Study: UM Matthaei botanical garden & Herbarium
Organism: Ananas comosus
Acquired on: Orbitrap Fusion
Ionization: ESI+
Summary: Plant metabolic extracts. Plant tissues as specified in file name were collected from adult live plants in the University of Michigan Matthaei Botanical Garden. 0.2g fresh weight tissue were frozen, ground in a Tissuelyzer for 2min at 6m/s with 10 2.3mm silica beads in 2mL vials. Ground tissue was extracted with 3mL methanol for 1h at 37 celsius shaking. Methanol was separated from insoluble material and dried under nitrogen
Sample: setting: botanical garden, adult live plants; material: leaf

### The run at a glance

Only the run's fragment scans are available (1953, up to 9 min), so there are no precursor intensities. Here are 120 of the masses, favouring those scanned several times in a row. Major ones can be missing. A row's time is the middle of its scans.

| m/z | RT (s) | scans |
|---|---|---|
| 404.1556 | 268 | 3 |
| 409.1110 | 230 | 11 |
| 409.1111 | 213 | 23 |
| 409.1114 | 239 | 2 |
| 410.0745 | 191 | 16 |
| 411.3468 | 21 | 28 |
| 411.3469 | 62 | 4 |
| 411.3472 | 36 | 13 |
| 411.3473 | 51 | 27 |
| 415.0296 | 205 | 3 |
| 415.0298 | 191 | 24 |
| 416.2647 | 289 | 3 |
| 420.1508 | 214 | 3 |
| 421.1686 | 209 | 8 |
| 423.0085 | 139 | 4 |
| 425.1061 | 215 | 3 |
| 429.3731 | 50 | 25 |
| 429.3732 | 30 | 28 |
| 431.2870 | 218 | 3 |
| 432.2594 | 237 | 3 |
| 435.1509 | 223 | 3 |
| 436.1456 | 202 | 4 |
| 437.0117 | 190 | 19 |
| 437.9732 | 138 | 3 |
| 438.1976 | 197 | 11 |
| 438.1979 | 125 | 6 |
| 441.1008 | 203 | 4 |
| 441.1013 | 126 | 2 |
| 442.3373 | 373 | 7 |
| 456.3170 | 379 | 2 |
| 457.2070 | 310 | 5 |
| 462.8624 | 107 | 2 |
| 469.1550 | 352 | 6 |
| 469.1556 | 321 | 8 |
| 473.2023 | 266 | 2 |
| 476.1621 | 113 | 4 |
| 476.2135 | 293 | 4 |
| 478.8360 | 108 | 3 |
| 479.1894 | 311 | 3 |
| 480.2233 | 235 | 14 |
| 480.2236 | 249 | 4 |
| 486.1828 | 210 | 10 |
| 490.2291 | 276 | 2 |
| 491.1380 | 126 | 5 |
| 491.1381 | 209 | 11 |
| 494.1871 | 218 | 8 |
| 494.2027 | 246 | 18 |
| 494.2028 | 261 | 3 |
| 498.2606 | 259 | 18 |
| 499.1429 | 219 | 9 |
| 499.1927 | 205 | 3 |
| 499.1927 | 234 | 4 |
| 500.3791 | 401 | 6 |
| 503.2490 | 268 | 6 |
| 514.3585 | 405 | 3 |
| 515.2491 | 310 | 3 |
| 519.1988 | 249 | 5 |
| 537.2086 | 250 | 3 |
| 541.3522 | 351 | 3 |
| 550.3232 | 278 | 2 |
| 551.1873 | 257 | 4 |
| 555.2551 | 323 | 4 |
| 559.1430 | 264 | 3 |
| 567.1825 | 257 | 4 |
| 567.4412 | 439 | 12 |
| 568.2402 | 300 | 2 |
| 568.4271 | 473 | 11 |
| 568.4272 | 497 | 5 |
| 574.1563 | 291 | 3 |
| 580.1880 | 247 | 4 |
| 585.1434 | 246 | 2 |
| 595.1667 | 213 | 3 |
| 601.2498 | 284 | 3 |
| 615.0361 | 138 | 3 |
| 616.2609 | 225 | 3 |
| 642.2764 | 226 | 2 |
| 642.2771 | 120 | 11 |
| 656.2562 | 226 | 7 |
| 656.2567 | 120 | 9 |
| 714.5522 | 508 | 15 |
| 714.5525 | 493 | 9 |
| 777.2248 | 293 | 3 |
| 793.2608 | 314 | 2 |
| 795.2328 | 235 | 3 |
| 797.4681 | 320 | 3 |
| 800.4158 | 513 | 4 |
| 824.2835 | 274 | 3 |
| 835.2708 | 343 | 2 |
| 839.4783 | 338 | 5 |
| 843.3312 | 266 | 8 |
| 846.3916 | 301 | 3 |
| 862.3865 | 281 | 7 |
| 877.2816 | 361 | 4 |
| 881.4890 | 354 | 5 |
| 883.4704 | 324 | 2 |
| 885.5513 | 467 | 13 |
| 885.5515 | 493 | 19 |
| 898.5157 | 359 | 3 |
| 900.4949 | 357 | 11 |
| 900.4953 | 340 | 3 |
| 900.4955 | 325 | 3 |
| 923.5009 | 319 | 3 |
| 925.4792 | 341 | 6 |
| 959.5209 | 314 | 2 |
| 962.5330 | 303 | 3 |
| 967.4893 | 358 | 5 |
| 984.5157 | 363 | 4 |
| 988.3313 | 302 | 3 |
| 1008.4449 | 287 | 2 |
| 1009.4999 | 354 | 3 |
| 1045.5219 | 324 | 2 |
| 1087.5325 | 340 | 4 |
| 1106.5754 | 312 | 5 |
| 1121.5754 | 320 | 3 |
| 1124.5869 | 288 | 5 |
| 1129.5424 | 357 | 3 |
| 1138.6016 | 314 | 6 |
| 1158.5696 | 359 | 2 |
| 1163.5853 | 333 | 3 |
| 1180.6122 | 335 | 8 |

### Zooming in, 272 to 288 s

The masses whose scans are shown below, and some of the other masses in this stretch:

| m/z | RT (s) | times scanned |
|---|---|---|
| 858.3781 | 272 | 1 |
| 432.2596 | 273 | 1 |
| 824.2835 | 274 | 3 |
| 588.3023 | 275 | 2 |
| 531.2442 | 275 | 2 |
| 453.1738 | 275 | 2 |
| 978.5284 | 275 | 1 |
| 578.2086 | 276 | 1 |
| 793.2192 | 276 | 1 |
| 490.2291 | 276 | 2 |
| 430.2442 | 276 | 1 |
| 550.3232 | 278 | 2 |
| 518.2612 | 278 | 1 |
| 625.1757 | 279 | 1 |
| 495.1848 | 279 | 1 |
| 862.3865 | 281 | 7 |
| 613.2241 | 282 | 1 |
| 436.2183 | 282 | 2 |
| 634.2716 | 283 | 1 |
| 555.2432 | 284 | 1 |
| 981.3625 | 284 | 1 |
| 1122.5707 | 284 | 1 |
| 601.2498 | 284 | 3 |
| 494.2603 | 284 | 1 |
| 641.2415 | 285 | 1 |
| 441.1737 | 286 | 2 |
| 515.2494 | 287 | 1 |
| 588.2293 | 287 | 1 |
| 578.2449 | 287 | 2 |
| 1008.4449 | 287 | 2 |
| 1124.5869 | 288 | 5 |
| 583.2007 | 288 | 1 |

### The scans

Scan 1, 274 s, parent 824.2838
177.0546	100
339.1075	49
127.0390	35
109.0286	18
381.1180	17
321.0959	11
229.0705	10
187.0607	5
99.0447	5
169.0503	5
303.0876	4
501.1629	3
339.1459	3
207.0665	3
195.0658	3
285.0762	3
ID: C34H50NO22+; most likely C34H46O22 as [M+NH4]+. No structure assigned. Class: Carboxylic acids and derivatives.
Peaks: m/z 381.1180 C18H21O9+; m/z 339.1075 C16H19O8+; m/z 321.0959 C16H17O7+; m/z 229.0705 C10H13O6+; m/z 187.0607 C8H11O5+; m/z 177.0546 C10H9O3+; m/z 169.0503 C8H9O4+; m/z 109.0286 C6H5O2+; m/z 99.0447 C5H7O2+

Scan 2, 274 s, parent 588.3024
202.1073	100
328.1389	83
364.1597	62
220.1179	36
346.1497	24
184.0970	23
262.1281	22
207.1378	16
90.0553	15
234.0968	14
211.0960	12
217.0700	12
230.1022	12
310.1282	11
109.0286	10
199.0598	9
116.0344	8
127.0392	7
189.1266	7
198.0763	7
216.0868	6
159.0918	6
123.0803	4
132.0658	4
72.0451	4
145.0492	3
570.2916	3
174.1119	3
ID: Composition C28H46NO12+; not identified further.
Peaks: m/z 364.1597 C15H26NO9+; m/z 346.1497 C15H24NO8+; m/z 328.1389 C15H22NO7+; m/z 310.1282 C15H20NO6+; m/z 262.1281 C11H20NO6+; m/z 234.0968 C9H16NO6+; m/z 230.1022 C10H16NO5+; m/z 220.1179 C9H18NO5+; m/z 217.0700 C9H13O6+; m/z 216.0868 C9H14NO5+; m/z 211.0960 C11H15O4+; m/z 207.1378 C13H19O2+; m/z 202.1073 C9H16NO4+; m/z 199.0598 C9H11O5+; m/z 198.0763 C9H12NO4+; m/z 189.1266 C13H17O+; m/z 184.0970 C9H14NO3+; m/z 116.0344 C4H6NO3+; m/z 109.0286 C6H5O2+; m/z 90.0553 C3H8NO2+

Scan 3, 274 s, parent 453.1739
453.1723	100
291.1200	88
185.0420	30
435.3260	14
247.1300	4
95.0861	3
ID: C20H30NaO10+; most likely C20H30O10 as [M+Na]+. No structure assigned.
Peaks: m/z 453.1723 precursor; m/z 291.1200 C14H20NaO5+; m/z 247.1300 C13H20NaO3+; m/z 185.0420 C6H10NaO5+

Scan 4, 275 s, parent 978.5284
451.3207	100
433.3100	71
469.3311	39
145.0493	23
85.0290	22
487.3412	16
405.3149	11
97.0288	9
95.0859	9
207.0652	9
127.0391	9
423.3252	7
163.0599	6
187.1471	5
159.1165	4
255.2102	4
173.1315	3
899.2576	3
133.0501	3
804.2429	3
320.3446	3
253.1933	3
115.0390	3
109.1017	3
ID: C47H80NO20+; most likely C47H76O20 as [M+NH4]+. No structure assigned.
Peaks: m/z 487.3412 C30H47O5+; m/z 469.3311 C30H45O4+; m/z 451.3207 C30H43O3+; m/z 433.3100 C30H41O2+; m/z 423.3252 C29H43O2+; m/z 405.3149 C29H41O+; m/z 207.0652 C11H11O4+; m/z 163.0599 C6H11O5+; m/z 159.1165 C12H15+; m/z 145.0493 C6H9O4+; m/z 97.0288 C5H5O2+; m/z 95.0859 C7H11+; m/z 85.0290 C4H5O2+

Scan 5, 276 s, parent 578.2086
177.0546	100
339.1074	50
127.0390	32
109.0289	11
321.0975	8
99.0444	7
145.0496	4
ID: [M+NH4]+ of C24H32O15; a weak lead is COc1cc(C=CC(=O)OCC2OC(CO)(OC3OC(COC(C)=O)C(O)C(O)C3O)C(O)C2O)ccc1O or something close to it. Class: Cinnamic acids and derivatives.
Ranked candidates for C24H32O15 [M+NH4]+: COc1cc(C=CC(=O)OCC2OC(CO)(OC3OC(COC(C)=O)C(O)C(O)C3O)C(O)C2O)ccc1O: 0.23; not listed: 0.77
Peaks: m/z 339.1074 C16H19O8+; m/z 321.0975 C16H17O7+; m/z 177.0546 C10H9O3+; m/z 145.0496 C6H9O4+; m/z 109.0289 C6H5O2+; m/z 99.0444 C5H7O2+

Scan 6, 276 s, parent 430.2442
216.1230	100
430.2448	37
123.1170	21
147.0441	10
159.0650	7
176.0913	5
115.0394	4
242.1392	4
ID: [M+H]+ of C21H35NO8, probably COC(=O)CCC(=O)OCCN1C(C)(C)CC(OC(=O)CCC(=O)OC)CC1(C)C. Class: Carboxylic acids and derivatives.
Ranked candidates for C21H35NO8 [M+H]+: COC(=O)CCC(=O)OCCN1C(C)(C)CC(OC(=O)CCC(=O)OC)CC1(C)C: 0.77; not listed: 0.23
Peaks: m/z 430.2448 precursor; m/z 216.1230 C10H18NO4+; m/z 176.0913 C7H14NO4+; m/z 159.0650 C7H11O4+; m/z 147.0441 C9H7O2+; m/z 123.1170 C9H15+

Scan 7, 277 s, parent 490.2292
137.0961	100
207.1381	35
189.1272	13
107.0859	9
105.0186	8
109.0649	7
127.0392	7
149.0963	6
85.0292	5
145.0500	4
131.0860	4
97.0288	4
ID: Ion formula probably C22H36NO11+.
Peaks: m/z 207.1381 C13H19O2+; m/z 189.1272 C13H17O+; m/z 149.0963 C10H13O+; m/z 145.0500 C6H9O4+; m/z 137.0961 C9H13O+; m/z 131.0860 C10H11+; m/z 109.0649 C7H9O+; m/z 107.0859 C8H11+; m/z 105.0186 C3H5O4+; m/z 85.0292 C4H5O2+

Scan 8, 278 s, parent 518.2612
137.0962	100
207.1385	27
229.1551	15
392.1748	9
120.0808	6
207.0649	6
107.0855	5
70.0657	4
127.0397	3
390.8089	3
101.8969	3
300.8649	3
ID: Ion formula probably C24H40NO11+. This scan alone may not settle the call.
Peaks: m/z 207.1385 C13H19O2+; m/z 207.0649 C11H11O4+; m/z 137.0962 C9H13O+; m/z 107.0855 C8H11+

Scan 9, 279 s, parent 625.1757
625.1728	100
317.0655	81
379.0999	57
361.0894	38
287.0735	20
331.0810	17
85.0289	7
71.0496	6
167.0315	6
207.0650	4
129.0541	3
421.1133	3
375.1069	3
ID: Small ions: 85.0289 C4H5O2+, 71.0496 C4H7O+. Formula: undetermined. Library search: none.

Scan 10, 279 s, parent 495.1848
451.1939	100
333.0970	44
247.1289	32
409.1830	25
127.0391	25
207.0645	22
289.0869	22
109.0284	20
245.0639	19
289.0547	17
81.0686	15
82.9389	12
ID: C22H32NaO11+; most likely C22H32O11 as [M+Na]+. No structure assigned. This scan alone may not settle the call.
Peaks: m/z 451.1939 C21H32NaO9+ (CO2 lost); m/z 409.1830 C19H30NaO8+ (C3H2O3 lost); m/z 245.0639 C8H14NaO7+; m/z 207.0645 C11H11O4+; m/z 109.0284 C6H5O2+

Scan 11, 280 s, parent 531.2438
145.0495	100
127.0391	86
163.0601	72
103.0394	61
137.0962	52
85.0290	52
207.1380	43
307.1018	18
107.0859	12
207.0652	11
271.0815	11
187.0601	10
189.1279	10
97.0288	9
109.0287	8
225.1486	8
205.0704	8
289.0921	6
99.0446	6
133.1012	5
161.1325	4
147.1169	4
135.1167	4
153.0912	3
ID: C25H39O12+; most likely C25H38O12 as [M+H]+. No structure assigned.
Peaks: m/z 307.1018 C12H19O9+; m/z 289.0921 C12H17O8+; m/z 271.0815 C12H15O7+; m/z 225.1486 C13H21O3+; m/z 207.1380 C13H19O2+; m/z 207.0652 C11H11O4+; m/z 205.0704 C8H13O6+; m/z 189.1279 C13H17O+; m/z 187.0601 C8H11O5+; m/z 163.0601 C6H11O5+; m/z 161.1325 C12H17+; m/z 147.1169 C11H15+; m/z 145.0495 C6H9O4+; m/z 137.0962 C9H13O+; m/z 133.1012 C10H13+; m/z 109.0287 C6H5O2+; m/z 107.0859 C8H11+; m/z 103.0394 C4H7O3+; m/z 99.0446 C5H7O2+; m/z 97.0288 C5H5O2+; m/z 85.0290 C4H5O2+

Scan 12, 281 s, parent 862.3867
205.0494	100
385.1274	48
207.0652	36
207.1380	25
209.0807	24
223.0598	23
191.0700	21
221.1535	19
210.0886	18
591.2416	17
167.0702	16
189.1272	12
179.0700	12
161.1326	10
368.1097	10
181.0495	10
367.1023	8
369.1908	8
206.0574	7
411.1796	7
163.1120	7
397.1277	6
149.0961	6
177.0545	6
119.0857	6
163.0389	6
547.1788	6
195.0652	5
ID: Small ions: 163.1120 C11H15O+, 161.1326 C12H17+, 119.0857 C9H11+. Formula: undetermined. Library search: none.

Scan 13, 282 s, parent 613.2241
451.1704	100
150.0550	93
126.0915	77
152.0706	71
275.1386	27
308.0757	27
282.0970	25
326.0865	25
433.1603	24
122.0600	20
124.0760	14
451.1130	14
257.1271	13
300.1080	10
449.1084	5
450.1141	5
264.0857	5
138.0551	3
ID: C31H37N2O9S+; most likely C31H36N2O9S as [M+H]+. No structure assigned. This scan alone may not settle the call.
Peaks: m/z 451.1130 C23H19N2O8+; m/z 300.1080 C13H18NO7+; m/z 282.0970 C13H16NO6+; m/z 275.1386 C15H19N2O3+; m/z 257.1271 C12H19NO5+•; m/z 152.0706 C8H10NO2+; m/z 150.0550 C8H8NO2+; m/z 126.0915 C7H12NO+; m/z 124.0760 C7H10NO+; m/z 122.0600 C7H8NO+

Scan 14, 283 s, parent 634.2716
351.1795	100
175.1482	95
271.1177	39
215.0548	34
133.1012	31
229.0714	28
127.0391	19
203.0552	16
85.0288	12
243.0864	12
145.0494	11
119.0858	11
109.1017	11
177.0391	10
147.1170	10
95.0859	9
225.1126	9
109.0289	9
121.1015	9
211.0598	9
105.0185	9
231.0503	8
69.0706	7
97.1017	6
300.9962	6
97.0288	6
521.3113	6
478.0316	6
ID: C28H44NO15+; most likely C28H40O15 as [M+NH4]+. No structure assigned.
Peaks: m/z 351.1795 C19H27O6+; m/z 271.1177 C13H19O6+; m/z 243.0864 C11H15O6+; m/z 231.0503 C9H11O7+; m/z 229.0714 C10H13O6+; m/z 225.1126 C12H17O4+; m/z 215.0548 C9H11O6+; m/z 211.0598 C10H11O5+; m/z 203.0552 C8H11O6+; m/z 177.0391 C6H9O6+; m/z 175.1482 C13H19+; m/z 147.1170 C11H15+; m/z 145.0494 C6H9O4+; m/z 133.1012 C10H13+; m/z 121.1015 C9H13+; m/z 119.0858 C9H11+; m/z 109.1017 C8H13+; m/z 109.0289 C6H5O2+; m/z 105.0185 C3H5O4+; m/z 97.1017 C7H13+; m/z 97.0288 C5H5O2+; m/z 95.0859 C7H11+; m/z 85.0288 C4H5O2+; m/z 69.0706 C5H9+

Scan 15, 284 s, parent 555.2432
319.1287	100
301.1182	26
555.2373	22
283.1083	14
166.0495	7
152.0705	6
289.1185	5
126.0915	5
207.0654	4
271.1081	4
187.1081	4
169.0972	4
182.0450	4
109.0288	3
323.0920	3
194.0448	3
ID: Ion formula probably C25H40NaO12+. This ion alone may not settle the call. Much of the strong signal is not assigned to this ion.

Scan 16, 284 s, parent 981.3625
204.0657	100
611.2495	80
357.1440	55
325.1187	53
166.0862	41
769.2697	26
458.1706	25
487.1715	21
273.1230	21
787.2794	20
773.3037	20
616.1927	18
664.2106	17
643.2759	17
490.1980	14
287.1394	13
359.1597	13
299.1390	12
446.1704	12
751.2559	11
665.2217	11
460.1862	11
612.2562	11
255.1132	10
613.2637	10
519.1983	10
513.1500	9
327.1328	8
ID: C47H57N4O19+; most likely C47H56N4O19 as [M+H]+. No structure assigned. Class: Tetrapyrroles and derivatives.
Ranked candidates for C47H56N4O19 [M+H]+: C=CC1=C(C)C(=Cc2[nH]c(C3c4[nH]c(Cc5[nH]c(C=O)c(C)c5CCOC5OC(CO)C(O)C(O)C5O)c(C)c4C(=O)C3C(=O)OC)c(CCC(=O)OC3OC(C(=O)O)C(O)C(O)C3O)c2C)NC1=O (in silico): 0.07; C=CC1=C(C)C(=Cc2[nH]c(C3c4[nH]c(Cc5[nH]c(C=O)c(C)c5CCOC5OC(C(=O)O)C(O)C(O)C5O)c(C)c4C(=O)C3C(=O)OC)c(CCC(=O)OC3OC(CO)C(O)C(O)C3O)c2C)NC1=O (in silico): 0.03; not listed: 0.90
Peaks: m/z 664.2106 C27H38NO18+; m/z 616.1927 C32H30N3O10+; m/z 612.2562 C31H38N3O10+; m/z 490.1980 C27H28N3O6+; m/z 460.1862 C26H26N3O5+; m/z 458.1706 C26H24N3O5+; m/z 446.1704 C25H24N3O5+; m/z 359.1597 C19H23N2O5+; m/z 357.1440 C19H21N2O5+; m/z 327.1328 C18H19N2O4+; m/z 325.1187 C18H17N2O4+; m/z 299.1390 C17H19N2O3+; m/z 287.1394 C16H19N2O3+; m/z 273.1230 C15H17N2O3+; m/z 255.1132 C15H15N2O2+; m/z 204.0657 C11H10NO3+; m/z 166.0862 C9H12NO2+

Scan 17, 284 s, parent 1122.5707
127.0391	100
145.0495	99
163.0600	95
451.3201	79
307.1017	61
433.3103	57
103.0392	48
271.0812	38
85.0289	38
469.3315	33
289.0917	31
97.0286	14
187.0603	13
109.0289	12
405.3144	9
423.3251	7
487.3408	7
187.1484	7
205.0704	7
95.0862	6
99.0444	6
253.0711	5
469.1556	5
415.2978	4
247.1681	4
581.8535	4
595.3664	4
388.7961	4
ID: [M+NH4]+ of C53H84O24; a weak lead is Saponarioside L, CC1(C)CCC2(C(=O)OC3OC(COC4OC(CO)C(O)C(O)C4O)C(O)C(OC4OC(CO)C(O)C(O)C4O)C3O)CCC3(C)C(=CCC4C5(C)CCC(OC6OCC(O)C(O)C6O)C(C)(C(=O)O)C5CCC43C)C2C1 or something close to it. Class: Prenol lipids.
Ranked candidates for C53H84O24 [M+NH4]+: Saponarioside L, CC1(C)CCC2(C(=O)OC3OC(COC4OC(CO)C(O)C(O)C4O)C(O)C(OC4OC(CO)C(O)C(O)C4O)C3O)CCC3(C)C(=CCC4C5(C)CCC(OC6OCC(O)C(O)C6O)C(C)(C(=O)O)C5CCC43C)C2C1: 0.20; Camellidin II, CC1(C)CCC2C(=O)CC3(C)C(=CCC4C5(C)CCC(OC6OC(C(=O)O)C(O)C(OC7OC(CO)C(O)C(O)C7OC7OC(CO)C(O)C(O)C7O)C6OC6OC(CO)C(O)C(O)C6O)C(C)(C)C5CCC43C)C2(O)C1: 0.10; Camellioside a, CC1(C)CCC2(O)C(=O)CC3(C)C(=CCC4C5(C)CCC(OC6OC(C(=O)O)C(O)C(OC7OC(CO)C(O)C(O)C7OC7OC(CO)C(O)C(O)C7O)C6OC6OC(CO)C(O)C(O)C6O)C(C)(C)C5CCC43C)C2C1: 0.09; CC1(C(=O)O)CCC2(C(=O)OC3OC(CO)C(O)C(O)C3O)CCC3(C)C(=CCC4C5(C)CCC(OC6OCC(OC7OC(CO)C(O)C(O)C7O)C(O)C6OC6OC(CO)C(O)C(O)C6O)C(C)(C)C5CCC43C)C2C1: 0.07; CC1(C)CCC2(C(=O)OC3OC(COC4OC(CO)C(O)C(O)C4O)C(O)C(OC4OC(CO)C(O)C(O)C4O)C3O)CCC3(C)C(=CCC4C5(C)CCC(OC6OC(CO)C(O)C6O)C(C)(C(=O)O)C5CCC43C)C2C1: 0.04; not listed: 0.50
Peaks: m/z 487.3408 C30H47O5+; m/z 469.3315 C30H45O4+; m/z 469.1556 C18H29O14+; m/z 451.3201 C30H43O3+; m/z 433.3103 C30H41O2+; m/z 423.3251 C29H43O2+; m/z 415.2978 C30H39O+; m/z 405.3144 C29H41O+; m/z 307.1017 C12H19O9+; m/z 289.0917 C12H17O8+; m/z 271.0812 C12H15O7+; m/z 253.0711 C12H13O6+; m/z 205.0704 C8H13O6+; m/z 187.1484 C14H19+; m/z 187.0603 C8H11O5+; m/z 163.0600 C6H11O5+; m/z 145.0495 C6H9O4+; m/z 109.0289 C6H5O2+; m/z 103.0392 C4H7O3+; m/z 99.0444 C5H7O2+; m/z 97.0286 C5H5O2+; m/z 95.0862 C7H11+; m/z 85.0289 C4H5O2+

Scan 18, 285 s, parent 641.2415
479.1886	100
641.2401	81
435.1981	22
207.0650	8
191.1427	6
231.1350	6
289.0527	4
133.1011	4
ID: Ion formula probably C28H42NaO15+.
Peaks: m/z 641.2401 precursor; m/z 479.1886 C22H32NaO10+; m/z 435.1981 C21H32NaO8+; m/z 289.0527 C9H14NaO9+; m/z 231.1350 C13H20NaO2+; m/z 207.0650 C11H11O4+; m/z 191.1427 C13H19O+; m/z 133.1011 C10H13+

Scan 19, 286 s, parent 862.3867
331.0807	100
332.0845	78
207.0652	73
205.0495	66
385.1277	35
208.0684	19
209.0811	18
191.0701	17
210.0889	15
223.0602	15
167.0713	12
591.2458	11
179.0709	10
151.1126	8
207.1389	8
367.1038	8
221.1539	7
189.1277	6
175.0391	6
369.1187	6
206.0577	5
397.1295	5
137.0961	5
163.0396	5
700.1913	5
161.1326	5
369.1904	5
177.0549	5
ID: Small ions: 167.0713 C9H11O3+, 161.1326 C12H17+, 151.1126 C10H15O+. Formula: undetermined. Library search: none.

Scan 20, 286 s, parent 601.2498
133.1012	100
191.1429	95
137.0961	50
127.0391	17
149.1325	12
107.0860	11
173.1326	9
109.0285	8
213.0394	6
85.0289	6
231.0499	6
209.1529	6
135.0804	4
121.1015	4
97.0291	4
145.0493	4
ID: Composition C28H41O14+; not identified further.
Peaks: m/z 231.0499 C9H11O7+; m/z 213.0394 C9H9O6+; m/z 209.1529 C13H21O2+; m/z 191.1429 C13H19O+; m/z 173.1326 C13H17+; m/z 149.1325 C11H17+; m/z 137.0961 C9H13O+; m/z 135.0804 C9H11O+; m/z 133.1012 C10H13+; m/z 121.1015 C9H13+; m/z 109.0285 C6H5O2+; m/z 107.0860 C8H11+; m/z 97.0291 C5H5O2+; m/z 85.0289 C4H5O2+

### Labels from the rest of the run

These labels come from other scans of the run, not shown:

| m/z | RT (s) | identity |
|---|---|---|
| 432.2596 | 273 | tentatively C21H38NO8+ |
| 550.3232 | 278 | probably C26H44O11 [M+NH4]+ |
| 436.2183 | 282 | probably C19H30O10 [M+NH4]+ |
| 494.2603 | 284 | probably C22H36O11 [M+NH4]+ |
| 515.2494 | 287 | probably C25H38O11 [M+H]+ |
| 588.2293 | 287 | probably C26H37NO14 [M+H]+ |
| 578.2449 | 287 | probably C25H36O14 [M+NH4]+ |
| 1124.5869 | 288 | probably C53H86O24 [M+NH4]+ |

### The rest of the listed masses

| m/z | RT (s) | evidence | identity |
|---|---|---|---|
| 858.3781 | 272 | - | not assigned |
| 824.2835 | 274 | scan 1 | probably C34H46O22 [M+NH4]+ |
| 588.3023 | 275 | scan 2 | C28H46NO12+ |
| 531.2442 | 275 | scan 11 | probably C25H38O12 [M+H]+ |
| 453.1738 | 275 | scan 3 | probably C20H30O10 [M+Na]+ |
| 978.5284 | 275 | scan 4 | probably C47H76O20 [M+NH4]+ |
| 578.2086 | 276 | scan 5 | tentatively COc1cc(C=CC(=O)OCC2OC(CO)(OC3OC(COC(C)=O)C(O)C(O)C3O)C(O)C2O)ccc1O or an isomer, C24H32O15 [M+NH4]+ |
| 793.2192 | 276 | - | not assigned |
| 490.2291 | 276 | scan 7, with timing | probably [M+NH4]+ of the molecule that gives 495.1848 (C22H32O11) |
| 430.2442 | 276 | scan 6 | likely COC(=O)CCC(=O)OCCN1C(C)(C)CC(OC(=O)CCC(=O)OC)CC1(C)C, C21H35NO8 [M+H]+, usually a lab contaminant |
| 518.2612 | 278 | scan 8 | tentatively C24H40NO11+ |
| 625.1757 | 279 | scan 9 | not assigned |
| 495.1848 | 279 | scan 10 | probably C22H32O11 [M+Na]+ |
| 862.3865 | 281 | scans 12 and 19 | not assigned |
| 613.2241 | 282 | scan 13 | probably C31H36N2O9S [M+H]+ |
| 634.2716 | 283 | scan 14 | probably C28H40O15 [M+NH4]+ |
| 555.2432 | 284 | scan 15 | tentatively C25H40NaO12+ (the spectrum may be mixed) |
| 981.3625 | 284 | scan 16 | probably C47H56N4O19 [M+H]+ |
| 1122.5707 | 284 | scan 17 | tentatively Saponarioside L or an isomer, C53H84O24 [M+NH4]+ |
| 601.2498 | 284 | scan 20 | C28H41O14+ |
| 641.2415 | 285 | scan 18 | tentatively C28H42NaO15+ |
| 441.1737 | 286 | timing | probably [M+Na]+ of the molecule that gives 436.2183 (C19H30O10) |
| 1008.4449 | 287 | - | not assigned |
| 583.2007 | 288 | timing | probably [M+Na]+ of the molecule that gives 578.2449 (C25H36O14) |

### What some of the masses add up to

- At 279 s, 2 masses probably come from one molecule, C22H32O11: 495.1848 [M+Na]+ and 490.2291 [M+NH4]+.
- At 282 s, 2 masses probably come from one molecule, C19H30O10: 436.2183 [M+NH4]+ and 441.1737 [M+Na]+.
- At 287 s, 2 masses probably come from one molecule, C25H36O14: 578.2449 [M+NH4]+ and 583.2007 [M+Na]+.